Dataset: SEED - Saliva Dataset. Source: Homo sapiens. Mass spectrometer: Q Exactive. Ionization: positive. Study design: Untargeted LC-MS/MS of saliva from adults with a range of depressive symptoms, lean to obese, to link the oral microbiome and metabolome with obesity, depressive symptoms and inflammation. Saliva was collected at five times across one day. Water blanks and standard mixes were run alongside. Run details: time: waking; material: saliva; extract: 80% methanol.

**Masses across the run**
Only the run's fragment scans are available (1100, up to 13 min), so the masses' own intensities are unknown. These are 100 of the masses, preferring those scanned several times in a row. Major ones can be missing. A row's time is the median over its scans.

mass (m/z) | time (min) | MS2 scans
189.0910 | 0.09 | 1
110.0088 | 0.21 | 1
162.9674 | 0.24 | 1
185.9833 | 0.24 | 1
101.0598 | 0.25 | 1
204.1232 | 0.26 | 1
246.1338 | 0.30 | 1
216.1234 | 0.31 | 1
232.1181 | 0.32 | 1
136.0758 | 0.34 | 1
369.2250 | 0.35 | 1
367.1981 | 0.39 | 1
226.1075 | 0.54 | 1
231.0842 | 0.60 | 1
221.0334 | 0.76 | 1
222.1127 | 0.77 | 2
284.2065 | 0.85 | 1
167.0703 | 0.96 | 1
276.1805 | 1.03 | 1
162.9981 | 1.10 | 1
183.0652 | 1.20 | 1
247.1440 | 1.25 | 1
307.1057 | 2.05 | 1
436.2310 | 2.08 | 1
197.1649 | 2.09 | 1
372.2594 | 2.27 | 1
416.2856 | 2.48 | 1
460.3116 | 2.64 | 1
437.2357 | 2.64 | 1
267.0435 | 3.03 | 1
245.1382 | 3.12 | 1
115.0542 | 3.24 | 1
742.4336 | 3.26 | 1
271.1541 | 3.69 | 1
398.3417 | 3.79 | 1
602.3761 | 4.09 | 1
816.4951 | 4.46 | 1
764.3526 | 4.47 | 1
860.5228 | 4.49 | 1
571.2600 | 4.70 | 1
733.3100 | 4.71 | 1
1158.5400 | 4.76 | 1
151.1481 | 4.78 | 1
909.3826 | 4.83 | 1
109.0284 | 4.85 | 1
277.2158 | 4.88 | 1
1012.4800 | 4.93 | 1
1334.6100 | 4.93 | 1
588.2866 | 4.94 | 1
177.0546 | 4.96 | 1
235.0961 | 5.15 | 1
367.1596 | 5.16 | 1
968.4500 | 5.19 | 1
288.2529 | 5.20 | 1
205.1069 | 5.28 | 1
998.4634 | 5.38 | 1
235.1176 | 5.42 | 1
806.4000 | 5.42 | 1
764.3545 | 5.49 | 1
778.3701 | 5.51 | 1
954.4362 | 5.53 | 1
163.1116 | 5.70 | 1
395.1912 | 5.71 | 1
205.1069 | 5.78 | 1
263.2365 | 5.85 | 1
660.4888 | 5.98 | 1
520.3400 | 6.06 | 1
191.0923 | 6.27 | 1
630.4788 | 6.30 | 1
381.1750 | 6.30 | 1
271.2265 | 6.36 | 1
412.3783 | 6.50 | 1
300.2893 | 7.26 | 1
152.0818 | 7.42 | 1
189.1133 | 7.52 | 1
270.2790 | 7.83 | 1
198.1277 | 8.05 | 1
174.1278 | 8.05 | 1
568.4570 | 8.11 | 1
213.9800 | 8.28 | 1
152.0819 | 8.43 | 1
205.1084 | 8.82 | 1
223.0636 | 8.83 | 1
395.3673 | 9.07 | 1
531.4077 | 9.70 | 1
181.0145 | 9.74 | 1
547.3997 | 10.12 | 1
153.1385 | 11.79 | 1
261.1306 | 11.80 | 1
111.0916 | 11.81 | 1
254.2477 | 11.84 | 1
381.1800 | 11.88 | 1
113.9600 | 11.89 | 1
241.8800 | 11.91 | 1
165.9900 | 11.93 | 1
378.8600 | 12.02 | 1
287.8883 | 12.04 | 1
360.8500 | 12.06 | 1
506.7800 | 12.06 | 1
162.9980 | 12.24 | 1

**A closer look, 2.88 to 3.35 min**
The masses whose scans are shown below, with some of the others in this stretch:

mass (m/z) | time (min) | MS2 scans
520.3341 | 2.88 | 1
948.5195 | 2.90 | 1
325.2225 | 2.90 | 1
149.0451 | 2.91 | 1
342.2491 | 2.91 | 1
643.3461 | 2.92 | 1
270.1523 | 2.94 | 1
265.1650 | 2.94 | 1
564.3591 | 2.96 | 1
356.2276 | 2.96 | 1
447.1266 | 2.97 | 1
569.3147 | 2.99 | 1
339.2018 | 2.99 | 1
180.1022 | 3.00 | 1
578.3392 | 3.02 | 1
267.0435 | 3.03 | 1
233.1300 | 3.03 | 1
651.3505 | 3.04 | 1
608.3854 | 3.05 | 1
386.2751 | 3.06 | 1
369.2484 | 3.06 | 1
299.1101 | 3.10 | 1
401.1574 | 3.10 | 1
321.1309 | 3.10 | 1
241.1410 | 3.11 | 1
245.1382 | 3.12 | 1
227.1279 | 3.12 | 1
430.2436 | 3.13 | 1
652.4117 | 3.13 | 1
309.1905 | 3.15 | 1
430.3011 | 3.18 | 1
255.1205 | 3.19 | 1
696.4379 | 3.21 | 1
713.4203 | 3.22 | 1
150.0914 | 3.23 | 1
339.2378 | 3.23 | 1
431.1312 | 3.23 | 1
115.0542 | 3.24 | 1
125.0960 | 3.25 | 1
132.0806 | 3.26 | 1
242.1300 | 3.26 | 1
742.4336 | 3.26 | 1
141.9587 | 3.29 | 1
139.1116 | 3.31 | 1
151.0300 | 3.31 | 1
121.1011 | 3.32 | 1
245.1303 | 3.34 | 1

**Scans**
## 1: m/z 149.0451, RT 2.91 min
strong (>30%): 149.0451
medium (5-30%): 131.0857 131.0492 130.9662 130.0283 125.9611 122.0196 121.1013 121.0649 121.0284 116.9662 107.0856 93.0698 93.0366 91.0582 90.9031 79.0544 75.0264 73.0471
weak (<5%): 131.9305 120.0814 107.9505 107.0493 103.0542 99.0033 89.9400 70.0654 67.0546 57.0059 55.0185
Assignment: Small ions: 79.0544 C6H7+, 70.0654 C4H8N+, 55.0185 C3H3O+.

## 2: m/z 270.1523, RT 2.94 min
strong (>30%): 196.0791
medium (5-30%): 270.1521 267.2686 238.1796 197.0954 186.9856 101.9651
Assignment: Likely formula C14H23NO2S ([M+H]+, ion C14H24NO2S+).
Annotated peaks: 101.9651 C2NO2S+ | 196.0791 C10H14NOS+ (C4H10O lost) | 238.1796 C14H24NO2+ (S lost) | 270.1521 C14H24NO2S+ (precursor)

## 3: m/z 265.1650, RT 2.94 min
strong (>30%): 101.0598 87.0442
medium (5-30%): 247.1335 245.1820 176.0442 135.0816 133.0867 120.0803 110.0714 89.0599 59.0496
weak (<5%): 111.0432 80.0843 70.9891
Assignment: Formula candidates: C12H25O6+ 0.68; C13H21N4O2+ 0.20. If right, neutral C12H24O6, [M+H]+. Under C12H25O6+: fragment formulas: 133.0867 C6H13O3+, 111.0432 C6H7O2+, 101.0598 C5H9O2+, 89.0599 C4H9O2+, 87.0442 C4H7O2+, 59.0496 C3H7O+.

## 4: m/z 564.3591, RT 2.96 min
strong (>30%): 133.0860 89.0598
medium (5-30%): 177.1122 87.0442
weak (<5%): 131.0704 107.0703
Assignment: Neutral formula C24H50O13 ([M+NH4]+); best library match dodecaethylene glycol, SMILES C(COCCOCCOCCOCCOCCOCCO)OCCOCCOCCOCCOCCO.
Annotated peaks: 87.0442 C4H7O2+ | 89.0598 C4H9O2+ (piece *CCOCCO) | 131.0704 C6H11O3+ | 133.0860 C6H13O3+ (piece *CCOCCOCCO) | 177.1122 C8H17O4+ (piece *CCOCCOCCOCCO)

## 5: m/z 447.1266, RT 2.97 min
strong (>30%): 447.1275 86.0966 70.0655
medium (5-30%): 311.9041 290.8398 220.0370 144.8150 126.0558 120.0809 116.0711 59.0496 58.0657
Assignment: Formula candidates: C17H23N2O12+ 0.15. Small ions: 126.0558 C6H8NO2+, 120.0809 C8H10N+, 116.0711 C5H10NO2+, 86.0966 C5H12N+, 70.0655 C4H8N+, 59.0496 C3H7O+, 58.0657 C3H8N+. Possible markers: 120.0809 (phenylalanine immonium), 86.0966 (leucine or isoleucine immonium), 70.0655 (proline immonium).

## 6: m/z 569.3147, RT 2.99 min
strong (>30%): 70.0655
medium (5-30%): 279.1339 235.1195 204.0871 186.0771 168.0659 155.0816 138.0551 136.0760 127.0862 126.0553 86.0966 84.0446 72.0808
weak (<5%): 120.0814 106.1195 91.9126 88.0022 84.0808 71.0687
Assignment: Appears at about the same time as scan 4, and the two masses fit one molecule, C24H50O13, as [M+NH4]+ there and [M+Na]+ here. Going by this scan only: Small ions: 168.0659 C8H10NO3+, 155.0816 C7H11N2O2+, 138.0551 C7H8NO2+, 136.0760 C8H10NO+, 126.0553 C6H8NO2+, 86.0966 C5H12N+, 84.0446 C4H6NO+, 72.0808 C4H10N+, 70.0655 C4H8N+. Possible markers: 136.0760 (tyrosine immonium), 84.0446 (glutamate or glutamine fragment), 70.0655 (proline immonium).

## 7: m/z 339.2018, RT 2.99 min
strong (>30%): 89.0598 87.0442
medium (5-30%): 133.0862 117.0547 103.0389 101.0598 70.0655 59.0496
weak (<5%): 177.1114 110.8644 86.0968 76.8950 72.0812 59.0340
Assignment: Formula candidates: C16H27N4O4+ 0.08. Small ions: 133.0862 C6H13O3+, 117.0547 C5H9O3+, 103.0389 C4H7O3+, 101.0598 C5H9O2+, 89.0598 C4H9O2+, 87.0442 C4H7O2+, 70.0655 C4H8N+, 59.0496 C3H7O+. Possible markers: 133.0862 (polyethylene glycol unit), 89.0598 (polyethylene glycol unit).

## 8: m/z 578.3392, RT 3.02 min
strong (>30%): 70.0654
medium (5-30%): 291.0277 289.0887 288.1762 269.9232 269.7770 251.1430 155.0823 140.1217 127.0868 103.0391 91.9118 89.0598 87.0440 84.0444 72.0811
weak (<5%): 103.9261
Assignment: Small ions: 127.0868 C6H11N2O+, 103.0391 C4H7O3+, 89.0598 C4H9O2+, 87.0440 C4H7O2+, 84.0444 C4H6NO+, 72.0811 C4H10N+, 70.0654 C4H8N+. Possible markers: 70.0654 (proline immonium).

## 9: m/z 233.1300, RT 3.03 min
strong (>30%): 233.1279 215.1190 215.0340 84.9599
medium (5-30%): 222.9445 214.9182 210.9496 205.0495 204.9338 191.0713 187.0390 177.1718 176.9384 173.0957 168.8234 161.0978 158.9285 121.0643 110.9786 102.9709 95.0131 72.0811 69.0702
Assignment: Ion formula probably C13H17N2O2+.

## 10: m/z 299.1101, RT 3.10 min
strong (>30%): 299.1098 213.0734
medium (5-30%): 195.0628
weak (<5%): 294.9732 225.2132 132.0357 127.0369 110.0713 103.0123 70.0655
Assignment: Likely 3R-[3R-(3R-Hydroxybutyryloxy)-butyryloxy)buteric acid, CC(O)CC(=O)OC(C)CC(=O)OC(C)CC(=O)O (C12H20O7, [M+Na]+).
Annotated peaks: 127.0369 C4H8NaO3+ | 195.0628 C8H12NaO4+ | 213.0734 C8H14NaO5+ (C4H6O2 lost) | 299.1098 C12H20NaO7+ (precursor)
Candidates for C12H20O7 [M+Na]+, with the chance of each: 3R-[3R-(3R-Hydroxybutyryloxy)-butyryloxy)buteric acid, CC(O)CC(=O)OC(C)CC(=O)OC(C)CC(=O)O, p=70% | something else, p=30%

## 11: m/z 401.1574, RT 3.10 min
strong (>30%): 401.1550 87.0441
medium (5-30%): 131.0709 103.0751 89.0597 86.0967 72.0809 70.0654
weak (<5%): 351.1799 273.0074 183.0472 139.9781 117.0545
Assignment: Small ions: 131.0709 C6H11O3+, 89.0597 C4H9O2+, 87.0441 C4H7O2+, 86.0967 C5H12N+, 72.0809 C4H10N+, 70.0654 C4H8N+. Possible markers: 89.0597 (polyethylene glycol unit).

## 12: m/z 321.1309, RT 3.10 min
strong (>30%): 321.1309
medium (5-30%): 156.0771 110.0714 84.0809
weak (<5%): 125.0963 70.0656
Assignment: Formula candidates: C13H17N6O4+ 0.48. Small ions: 125.0963 C8H13O+, 110.0714 C5H8N3+, 84.0809 C5H10N+, 70.0656 C4H8N+. Possible markers: 110.0714 (histidine immonium), 84.0809 (lysine or pipecolate immonium), 70.0656 (proline immonium).

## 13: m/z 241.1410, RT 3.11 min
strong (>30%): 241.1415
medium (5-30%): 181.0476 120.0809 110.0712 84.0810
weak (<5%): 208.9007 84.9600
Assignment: Small ions: 120.0809 C8H10N+, 110.0712 C5H8N3+, 84.0810 C5H10N+. Possible markers: 120.0809 (phenylalanine immonium), 110.0712 (histidine immonium), 84.0810 (lysine or pipecolate immonium).

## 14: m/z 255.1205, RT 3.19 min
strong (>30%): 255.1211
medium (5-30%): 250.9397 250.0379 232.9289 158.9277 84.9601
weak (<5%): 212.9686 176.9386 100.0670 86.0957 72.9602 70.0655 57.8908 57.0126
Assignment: Reads as inorganic or metal-containing ion. This scan alone may not settle the call.

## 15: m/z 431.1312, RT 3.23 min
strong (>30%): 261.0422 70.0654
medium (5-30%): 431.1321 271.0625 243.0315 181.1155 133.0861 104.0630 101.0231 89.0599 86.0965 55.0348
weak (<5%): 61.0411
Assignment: Small ions: 133.0861 C6H13O3+, 101.0231 C4H5O3+, 89.0599 C4H9O2+, 86.0965 C5H12N+, 70.0654 C4H8N+. Possible markers: 89.0599 (polyethylene glycol unit), 70.0654 (proline immonium).

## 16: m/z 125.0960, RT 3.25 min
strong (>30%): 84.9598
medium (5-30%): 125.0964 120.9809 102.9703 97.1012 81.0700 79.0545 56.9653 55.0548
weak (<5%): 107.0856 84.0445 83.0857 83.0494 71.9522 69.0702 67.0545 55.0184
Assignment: Likely formula C8H12O ([M+H]+, ion C8H13O+). Much of the strong signal is not assigned to this ion.

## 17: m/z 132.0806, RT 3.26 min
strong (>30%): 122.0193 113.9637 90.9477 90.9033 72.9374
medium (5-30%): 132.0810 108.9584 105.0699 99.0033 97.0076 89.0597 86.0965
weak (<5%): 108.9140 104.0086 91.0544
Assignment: Ion formula probably C9H10N+. Much of the strong signal is not assigned to this ion.

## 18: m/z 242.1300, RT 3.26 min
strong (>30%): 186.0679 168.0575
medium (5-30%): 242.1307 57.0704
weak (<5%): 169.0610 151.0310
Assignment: Likely threo-Dihydrobupropion, CC(NC(C)(C)C)C(O)c1cccc(Cl)c1 (C13H20ClNO, [M+H]+).
Annotated peaks: 57.0704 C4H9+ (piece *C(C)(C)C) | 168.0575 C9H11ClN+ (C4H10O lost) | 186.0679 C9H13ClNO+ (piece *NC(C)C(O)c1cccc(Cl)c1) | 242.1307 C13H21ClNO+ (precursor)
Candidates for C13H20ClNO [M+H]+, with the chance of each: threo-Dihydrobupropion, CC(NC(C)(C)C)C(O)c1cccc(Cl)c1, p=87% | something else, p=13%

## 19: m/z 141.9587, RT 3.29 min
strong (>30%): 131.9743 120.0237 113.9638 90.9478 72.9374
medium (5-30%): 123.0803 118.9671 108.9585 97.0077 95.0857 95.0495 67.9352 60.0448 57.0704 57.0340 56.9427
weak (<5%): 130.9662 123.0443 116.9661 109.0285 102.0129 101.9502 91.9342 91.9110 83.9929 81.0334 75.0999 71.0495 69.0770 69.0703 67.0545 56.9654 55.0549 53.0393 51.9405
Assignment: Reads as inorganic or metal-containing ion.

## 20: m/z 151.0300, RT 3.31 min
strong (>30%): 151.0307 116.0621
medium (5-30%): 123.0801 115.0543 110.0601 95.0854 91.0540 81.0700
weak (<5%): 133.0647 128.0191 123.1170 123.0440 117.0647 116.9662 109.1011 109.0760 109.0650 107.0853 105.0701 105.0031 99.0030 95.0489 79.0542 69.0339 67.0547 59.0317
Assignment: Neutral losses: HCl to 115.0543. Small ions: 115.0543 C9H7+, 91.0540 C7H7+. Possible markers: 91.0540 (benzyl or tropylium).

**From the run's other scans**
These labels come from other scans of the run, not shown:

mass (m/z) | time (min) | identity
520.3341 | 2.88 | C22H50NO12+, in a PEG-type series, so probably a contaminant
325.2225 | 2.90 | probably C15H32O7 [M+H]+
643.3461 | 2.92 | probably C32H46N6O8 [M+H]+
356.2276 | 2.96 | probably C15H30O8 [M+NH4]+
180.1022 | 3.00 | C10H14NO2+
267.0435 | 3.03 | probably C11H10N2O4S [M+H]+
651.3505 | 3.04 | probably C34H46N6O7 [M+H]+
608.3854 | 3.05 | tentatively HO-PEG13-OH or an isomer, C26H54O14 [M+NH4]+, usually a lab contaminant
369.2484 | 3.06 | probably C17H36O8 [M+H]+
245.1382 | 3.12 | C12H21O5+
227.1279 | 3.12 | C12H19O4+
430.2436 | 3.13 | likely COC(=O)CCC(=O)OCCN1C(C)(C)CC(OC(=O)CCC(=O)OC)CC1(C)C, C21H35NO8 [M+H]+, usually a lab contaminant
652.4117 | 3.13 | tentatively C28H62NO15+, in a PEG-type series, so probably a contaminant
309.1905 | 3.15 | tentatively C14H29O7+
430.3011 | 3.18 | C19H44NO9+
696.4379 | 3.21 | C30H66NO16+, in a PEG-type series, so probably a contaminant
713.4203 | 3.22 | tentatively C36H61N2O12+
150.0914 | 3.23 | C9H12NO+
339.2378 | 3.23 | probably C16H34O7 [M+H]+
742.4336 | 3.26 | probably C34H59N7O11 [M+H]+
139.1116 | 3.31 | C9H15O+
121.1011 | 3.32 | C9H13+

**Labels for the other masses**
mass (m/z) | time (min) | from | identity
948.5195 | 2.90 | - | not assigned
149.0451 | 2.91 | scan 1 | not assigned
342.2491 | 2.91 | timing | probably [M+NH4]+ of the molecule that gives 325.2225 (C15H32O7)
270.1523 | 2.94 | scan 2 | probably C14H23NO2S [M+H]+
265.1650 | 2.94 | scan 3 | not assigned
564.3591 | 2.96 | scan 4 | putatively dodecaethylene glycol, C24H50O13 [M+NH4]+, usually a lab contaminant
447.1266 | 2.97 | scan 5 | not assigned
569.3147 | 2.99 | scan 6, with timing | probably [M+Na]+ of the molecule that gives 564.3591 (putatively dodecaethylene glycol), usually a lab contaminant
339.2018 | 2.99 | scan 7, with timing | probably [M+H]+ of the molecule that gives 356.2276 (C15H30O8)
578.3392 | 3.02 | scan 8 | not assigned
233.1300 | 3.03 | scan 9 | tentatively C13H17N2O2+
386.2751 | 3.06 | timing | probably [M+NH4]+ of the molecule that gives 369.2484 (C17H36O8)
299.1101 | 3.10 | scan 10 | likely 3R-[3R-(3R-Hydroxybutyryloxy)-butyryloxy)buteric acid, C12H20O7 [M+Na]+
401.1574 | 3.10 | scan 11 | not assigned
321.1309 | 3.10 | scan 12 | not assigned
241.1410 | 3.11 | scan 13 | not assigned
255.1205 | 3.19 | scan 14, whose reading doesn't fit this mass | not assigned
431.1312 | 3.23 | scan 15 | not assigned
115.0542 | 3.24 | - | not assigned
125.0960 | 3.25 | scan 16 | probably C8H12O [M+H]+ (the spectrum may be mixed)
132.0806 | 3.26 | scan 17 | tentatively C9H10N+ (the spectrum may be mixed)
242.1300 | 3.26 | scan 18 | likely threo-Dihydrobupropion, C13H20ClNO [M+H]+
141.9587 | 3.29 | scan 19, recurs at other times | probably an inorganic or metal-containing ion (perhaps background, or a peak's tail)
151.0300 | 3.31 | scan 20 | not assigned
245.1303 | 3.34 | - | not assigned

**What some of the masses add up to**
- At 2.90 min, 2 masses probably come from one molecule, C15H32O7: 325.2225 [M+H]+ and 342.2491 [M+NH4]+.
- At 2.96 min, 2 masses probably come from one molecule, putatively dodecaethylene glycol (C24H50O13), usually a lab contaminant: 564.3591 [M+NH4]+ and 569.3147 [M+Na]+.
- At 2.96 min, 2 masses probably come from one molecule, C15H30O8: 356.2276 [M+NH4]+ and 339.2018 [M+H]+.
- At 3.06 min, 2 masses probably come from one molecule, C17H36O8: 369.2484 [M+H]+ and 386.2751 [M+NH4]+.